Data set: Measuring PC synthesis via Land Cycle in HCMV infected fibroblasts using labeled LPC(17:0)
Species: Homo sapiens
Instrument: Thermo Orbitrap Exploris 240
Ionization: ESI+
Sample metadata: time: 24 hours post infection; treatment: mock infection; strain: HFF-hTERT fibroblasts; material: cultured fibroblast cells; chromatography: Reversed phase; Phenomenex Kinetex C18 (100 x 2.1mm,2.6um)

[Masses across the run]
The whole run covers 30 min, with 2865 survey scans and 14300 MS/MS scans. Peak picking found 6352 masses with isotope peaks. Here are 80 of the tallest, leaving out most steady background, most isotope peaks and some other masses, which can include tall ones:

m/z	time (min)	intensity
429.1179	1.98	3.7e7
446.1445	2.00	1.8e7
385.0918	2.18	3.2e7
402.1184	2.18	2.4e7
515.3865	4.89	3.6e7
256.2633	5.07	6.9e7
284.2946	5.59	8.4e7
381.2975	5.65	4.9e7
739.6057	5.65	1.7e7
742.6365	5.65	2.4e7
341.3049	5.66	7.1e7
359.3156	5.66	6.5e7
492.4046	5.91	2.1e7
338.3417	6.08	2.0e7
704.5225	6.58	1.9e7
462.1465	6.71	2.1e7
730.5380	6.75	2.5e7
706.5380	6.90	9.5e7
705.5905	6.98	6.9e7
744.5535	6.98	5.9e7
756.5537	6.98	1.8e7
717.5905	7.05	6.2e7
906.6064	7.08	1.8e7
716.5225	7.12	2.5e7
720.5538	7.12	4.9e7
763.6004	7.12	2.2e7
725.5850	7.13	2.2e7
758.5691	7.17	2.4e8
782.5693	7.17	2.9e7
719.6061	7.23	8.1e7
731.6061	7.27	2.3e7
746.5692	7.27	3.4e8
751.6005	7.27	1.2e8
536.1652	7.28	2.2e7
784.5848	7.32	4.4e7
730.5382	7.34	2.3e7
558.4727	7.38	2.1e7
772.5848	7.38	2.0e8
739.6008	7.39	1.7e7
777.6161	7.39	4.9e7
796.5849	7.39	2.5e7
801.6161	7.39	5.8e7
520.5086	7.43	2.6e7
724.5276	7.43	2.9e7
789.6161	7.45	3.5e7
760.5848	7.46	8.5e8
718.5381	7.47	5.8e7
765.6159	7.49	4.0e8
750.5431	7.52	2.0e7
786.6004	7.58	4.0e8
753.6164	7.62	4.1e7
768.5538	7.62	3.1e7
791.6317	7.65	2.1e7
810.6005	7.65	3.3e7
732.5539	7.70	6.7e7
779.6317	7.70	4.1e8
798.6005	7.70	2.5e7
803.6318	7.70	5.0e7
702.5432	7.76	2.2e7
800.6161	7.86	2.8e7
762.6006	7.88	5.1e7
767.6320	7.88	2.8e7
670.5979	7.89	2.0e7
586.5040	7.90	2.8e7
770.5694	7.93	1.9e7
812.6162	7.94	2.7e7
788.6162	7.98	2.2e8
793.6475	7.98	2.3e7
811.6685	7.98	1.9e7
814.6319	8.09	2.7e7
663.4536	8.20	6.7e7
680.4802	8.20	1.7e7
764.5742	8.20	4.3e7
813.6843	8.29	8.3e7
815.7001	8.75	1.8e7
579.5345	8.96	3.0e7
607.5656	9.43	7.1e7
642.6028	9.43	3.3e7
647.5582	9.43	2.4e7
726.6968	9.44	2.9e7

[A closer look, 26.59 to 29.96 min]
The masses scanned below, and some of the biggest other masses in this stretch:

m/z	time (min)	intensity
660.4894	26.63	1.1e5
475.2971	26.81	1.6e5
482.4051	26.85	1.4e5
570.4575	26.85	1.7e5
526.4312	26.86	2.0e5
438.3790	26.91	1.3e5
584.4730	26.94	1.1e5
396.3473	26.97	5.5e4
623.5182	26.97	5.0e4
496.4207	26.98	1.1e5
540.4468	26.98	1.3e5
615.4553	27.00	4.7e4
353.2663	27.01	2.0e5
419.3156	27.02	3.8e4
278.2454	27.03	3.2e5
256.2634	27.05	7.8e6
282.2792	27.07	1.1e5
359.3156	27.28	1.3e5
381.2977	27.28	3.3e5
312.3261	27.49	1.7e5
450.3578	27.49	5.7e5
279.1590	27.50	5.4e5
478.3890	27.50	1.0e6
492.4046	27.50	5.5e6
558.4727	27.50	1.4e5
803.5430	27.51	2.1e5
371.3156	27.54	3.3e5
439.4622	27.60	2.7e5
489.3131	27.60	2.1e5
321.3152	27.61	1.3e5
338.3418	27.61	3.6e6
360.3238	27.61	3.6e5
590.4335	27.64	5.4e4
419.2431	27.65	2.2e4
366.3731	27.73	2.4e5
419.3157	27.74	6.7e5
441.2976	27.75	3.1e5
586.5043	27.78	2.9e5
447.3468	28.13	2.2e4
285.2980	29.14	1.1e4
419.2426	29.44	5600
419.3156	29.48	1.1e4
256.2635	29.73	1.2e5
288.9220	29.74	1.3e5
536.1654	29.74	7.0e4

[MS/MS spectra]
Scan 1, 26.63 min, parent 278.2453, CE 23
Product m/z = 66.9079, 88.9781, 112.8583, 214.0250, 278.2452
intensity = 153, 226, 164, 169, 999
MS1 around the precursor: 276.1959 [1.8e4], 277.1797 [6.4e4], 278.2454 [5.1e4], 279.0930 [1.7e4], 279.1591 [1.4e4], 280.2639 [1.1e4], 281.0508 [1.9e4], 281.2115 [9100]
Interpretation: Ion formula probably C16H33NNaO+. Another ion of the same compound would help confirm this.

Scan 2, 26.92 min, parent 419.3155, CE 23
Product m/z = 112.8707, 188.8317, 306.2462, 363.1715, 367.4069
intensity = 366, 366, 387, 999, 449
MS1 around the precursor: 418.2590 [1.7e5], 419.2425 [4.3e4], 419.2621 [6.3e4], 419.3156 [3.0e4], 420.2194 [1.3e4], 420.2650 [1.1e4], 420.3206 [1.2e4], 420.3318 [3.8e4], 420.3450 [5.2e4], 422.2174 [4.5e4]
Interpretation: Ion formula probably C26H43O4+. A better scan would help confirm this. Some main peaks are unassigned, so the spectrum may be mixed. The spectrum may be mixed.

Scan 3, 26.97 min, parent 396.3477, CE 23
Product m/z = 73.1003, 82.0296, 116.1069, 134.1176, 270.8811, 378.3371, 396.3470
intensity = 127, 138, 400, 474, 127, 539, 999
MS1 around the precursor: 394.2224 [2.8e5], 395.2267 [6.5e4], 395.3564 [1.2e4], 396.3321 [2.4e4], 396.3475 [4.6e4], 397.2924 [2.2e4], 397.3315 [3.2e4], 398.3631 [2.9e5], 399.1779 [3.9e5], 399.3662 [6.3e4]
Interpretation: Ion C24H46NO3+, likely [M+H]+ of C24H45NO3; structure open. (p = 0.96). Likely class: Fatty Acyls.
Fragment ions:
396.3470 precursor
378.3371 C24H44NO2+ (H2O lost)
134.1176 C6H16NO2+
116.1069 C6H14NO+
82.0296 C4H4NO+
73.1003 C5H13+

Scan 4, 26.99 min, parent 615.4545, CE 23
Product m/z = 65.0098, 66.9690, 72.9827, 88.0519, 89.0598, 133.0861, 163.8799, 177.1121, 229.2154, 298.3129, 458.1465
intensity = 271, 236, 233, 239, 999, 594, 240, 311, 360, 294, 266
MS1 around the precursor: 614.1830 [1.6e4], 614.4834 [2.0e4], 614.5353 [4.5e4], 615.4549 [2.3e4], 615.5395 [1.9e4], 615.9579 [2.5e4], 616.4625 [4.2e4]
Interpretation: Formula: undetermined. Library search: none. The spectrum may be mixed.

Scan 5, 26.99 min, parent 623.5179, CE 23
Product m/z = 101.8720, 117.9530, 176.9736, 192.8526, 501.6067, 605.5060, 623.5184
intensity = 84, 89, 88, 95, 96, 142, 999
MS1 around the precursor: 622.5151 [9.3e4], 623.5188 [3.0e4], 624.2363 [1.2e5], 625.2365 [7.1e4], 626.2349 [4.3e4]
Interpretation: Likely inorganic or metal-containing ion. (p = 0.65)

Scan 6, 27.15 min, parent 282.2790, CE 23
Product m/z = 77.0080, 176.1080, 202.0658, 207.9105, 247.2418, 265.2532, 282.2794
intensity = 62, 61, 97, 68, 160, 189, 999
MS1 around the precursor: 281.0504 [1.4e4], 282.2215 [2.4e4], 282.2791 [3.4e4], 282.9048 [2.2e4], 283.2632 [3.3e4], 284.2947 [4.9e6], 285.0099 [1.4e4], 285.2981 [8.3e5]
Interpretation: Ion formula C18H36NO+; adduct and structure open. (p = 0.94).
Fragment ions:
282.2794 precursor
265.2532 C18H33O+ (NH3 lost)
247.2418 C18H31+ (H2O + NH3 lost)

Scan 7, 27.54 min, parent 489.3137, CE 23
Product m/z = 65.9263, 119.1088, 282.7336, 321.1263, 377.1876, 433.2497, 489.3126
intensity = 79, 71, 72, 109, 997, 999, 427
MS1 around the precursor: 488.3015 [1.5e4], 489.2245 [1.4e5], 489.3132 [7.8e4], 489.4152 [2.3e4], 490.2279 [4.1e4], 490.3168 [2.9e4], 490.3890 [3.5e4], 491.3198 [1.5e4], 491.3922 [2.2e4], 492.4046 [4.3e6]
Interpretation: Ion C29H46O4P+, likely [M+H]+ of C29H45O4P; structure open. (p = 0.90).
Chance of each structure for C29H45O4P [M+H]+:
bis(2,4-ditert-butylphenyl) methyl phosphate, COP(=O)(Oc1ccc(C(C)(C)C)cc1C(C)(C)C)Oc1ccc(C(C)(C)C)cc1C(C)(C)C, p=20%
something else, p=80%
Fragment ions:
489.3126 precursor
433.2497 C25H38O4P+ (C4H8 lost)
377.1876 C21H30O4P+

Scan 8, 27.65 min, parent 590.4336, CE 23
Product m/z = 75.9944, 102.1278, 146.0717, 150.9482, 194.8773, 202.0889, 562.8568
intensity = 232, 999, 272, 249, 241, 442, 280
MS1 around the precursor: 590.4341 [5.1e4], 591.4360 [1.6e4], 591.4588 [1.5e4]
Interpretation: Formula: undetermined. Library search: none.

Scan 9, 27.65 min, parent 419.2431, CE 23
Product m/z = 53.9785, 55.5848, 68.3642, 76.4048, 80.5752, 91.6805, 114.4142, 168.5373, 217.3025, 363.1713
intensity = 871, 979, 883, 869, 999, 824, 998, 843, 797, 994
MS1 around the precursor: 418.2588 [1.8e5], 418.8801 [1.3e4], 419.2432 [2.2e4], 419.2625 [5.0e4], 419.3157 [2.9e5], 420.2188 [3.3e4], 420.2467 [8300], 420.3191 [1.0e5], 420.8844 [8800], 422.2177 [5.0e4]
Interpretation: Ion formula probably C24H35O6+. Another ion of the same compound would help confirm this. Some main peaks are unassigned, so the spectrum may be mixed. The spectrum may be mixed.

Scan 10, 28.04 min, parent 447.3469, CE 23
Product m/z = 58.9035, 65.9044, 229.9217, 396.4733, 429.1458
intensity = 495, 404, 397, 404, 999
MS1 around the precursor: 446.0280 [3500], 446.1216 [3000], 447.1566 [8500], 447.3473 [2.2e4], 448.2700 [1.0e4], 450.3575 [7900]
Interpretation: Ion formula probably C28H47O4+. Some main peaks are unassigned, so the spectrum may be mixed.

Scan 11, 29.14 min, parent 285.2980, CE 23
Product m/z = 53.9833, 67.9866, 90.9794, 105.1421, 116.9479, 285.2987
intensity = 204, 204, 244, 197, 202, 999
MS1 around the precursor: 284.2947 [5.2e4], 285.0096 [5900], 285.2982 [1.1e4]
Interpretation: Ion formula probably C18H38NO+. What was isolated is the M+1 isotope of that ion.

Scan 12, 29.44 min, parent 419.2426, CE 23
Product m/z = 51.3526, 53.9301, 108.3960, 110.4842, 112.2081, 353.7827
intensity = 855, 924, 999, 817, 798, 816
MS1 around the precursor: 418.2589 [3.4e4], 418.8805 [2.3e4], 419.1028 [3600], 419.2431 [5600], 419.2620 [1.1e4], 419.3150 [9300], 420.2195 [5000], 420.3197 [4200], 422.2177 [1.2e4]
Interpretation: Ion formula probably C24H35O6+. Another ion of the same compound would help confirm this. Some main peaks are unassigned, so the spectrum may be mixed. The spectrum may be mixed.

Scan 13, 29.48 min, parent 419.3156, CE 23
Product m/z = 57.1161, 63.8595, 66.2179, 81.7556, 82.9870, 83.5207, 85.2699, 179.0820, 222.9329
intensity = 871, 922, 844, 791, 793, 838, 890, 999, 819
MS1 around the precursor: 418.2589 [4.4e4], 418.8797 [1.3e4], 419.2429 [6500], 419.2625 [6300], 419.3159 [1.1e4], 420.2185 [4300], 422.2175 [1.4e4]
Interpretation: Ion formula probably C26H43O4+. Some main peaks are unassigned, so the spectrum may be mixed. The spectrum may be mixed.

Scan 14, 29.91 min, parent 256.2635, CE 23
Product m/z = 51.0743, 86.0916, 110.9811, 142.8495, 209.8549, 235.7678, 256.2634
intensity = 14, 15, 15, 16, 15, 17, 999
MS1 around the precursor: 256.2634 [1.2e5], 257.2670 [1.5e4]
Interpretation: Ion formula C16H34NO+; adduct and structure open. A better scan would help confirm this.

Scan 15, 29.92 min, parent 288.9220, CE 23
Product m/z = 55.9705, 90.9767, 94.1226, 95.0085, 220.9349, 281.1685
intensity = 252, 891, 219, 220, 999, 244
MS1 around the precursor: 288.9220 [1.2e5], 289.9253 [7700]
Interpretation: Likely inorganic or metal-containing ion. (p = 0.65)

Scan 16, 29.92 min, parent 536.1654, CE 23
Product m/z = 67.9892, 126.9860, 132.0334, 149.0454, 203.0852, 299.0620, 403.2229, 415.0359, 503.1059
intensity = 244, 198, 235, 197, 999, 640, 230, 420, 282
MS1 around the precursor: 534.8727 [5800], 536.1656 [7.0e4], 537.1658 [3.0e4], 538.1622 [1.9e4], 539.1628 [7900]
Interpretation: Likely siloxane background ion. A better scan would help confirm this. (p = 0.93)

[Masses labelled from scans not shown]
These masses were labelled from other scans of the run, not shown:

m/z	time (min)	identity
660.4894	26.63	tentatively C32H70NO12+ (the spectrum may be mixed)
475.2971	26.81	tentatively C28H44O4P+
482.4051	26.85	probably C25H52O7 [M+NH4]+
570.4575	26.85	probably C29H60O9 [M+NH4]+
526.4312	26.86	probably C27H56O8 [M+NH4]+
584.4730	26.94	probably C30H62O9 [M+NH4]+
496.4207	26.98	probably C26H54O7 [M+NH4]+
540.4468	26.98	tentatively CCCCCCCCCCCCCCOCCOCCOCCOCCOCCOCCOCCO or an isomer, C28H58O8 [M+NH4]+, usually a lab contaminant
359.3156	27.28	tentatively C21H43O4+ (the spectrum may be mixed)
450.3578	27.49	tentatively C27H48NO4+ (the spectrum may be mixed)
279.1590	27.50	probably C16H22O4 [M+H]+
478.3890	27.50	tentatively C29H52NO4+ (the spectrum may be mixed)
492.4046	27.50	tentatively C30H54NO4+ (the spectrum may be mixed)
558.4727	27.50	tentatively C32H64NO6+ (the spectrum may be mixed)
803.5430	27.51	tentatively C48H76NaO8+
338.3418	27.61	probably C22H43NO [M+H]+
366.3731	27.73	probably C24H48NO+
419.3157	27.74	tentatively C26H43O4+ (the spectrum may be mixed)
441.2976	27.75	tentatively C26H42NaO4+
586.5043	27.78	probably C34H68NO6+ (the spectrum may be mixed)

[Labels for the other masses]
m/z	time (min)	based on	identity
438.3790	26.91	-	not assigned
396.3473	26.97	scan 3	probably C24H45NO3 [M+H]+
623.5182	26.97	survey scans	probably an isotope peak of 622.5153
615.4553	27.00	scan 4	not assigned
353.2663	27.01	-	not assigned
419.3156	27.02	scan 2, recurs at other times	tentatively C26H43O4+ (the spectrum may be mixed) (perhaps background, or a peak's tail)
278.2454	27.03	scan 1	tentatively C16H33NNaO+
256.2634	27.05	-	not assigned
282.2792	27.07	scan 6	C18H36NO+
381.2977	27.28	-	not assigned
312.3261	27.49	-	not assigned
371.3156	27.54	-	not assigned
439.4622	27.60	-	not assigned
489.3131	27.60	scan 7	probably C29H45O4P [M+H]+
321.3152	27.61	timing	probably [M+H-NH3]+ of the molecule that gives 338.3418 (C22H43NO)
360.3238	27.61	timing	probably [M+Na]+ of the molecule that gives 338.3418 (C22H43NO)
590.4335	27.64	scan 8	not assigned
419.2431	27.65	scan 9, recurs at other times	tentatively C24H35O6+ (the spectrum may be mixed) (perhaps background, or a peak's tail)
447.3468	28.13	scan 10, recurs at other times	tentatively C28H47O4+ (the spectrum may be mixed) (perhaps background, or a peak's tail)
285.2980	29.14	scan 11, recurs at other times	perhaps an isotope peak of C18H38NO+ (perhaps background, or a peak's tail)
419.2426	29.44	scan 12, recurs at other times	tentatively C24H35O6+ (the spectrum may be mixed) (perhaps background, or a peak's tail)
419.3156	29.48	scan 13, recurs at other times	tentatively C26H43O4+ (the spectrum may be mixed) (perhaps background, or a peak's tail)
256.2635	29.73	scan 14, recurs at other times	probably C16H34NO+ (perhaps background, or a peak's tail)
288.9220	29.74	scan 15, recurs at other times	probably an inorganic or metal-containing ion (perhaps background, or a peak's tail)
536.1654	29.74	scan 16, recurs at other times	probably a siloxane background ion (perhaps background, or a peak's tail)

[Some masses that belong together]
- At 27.61 min, 3 masses probably come from one molecule, C22H43NO: 338.3418 [M+H]+, 360.3238 [M+Na]+ and 321.3152 [M+H-NH3]+.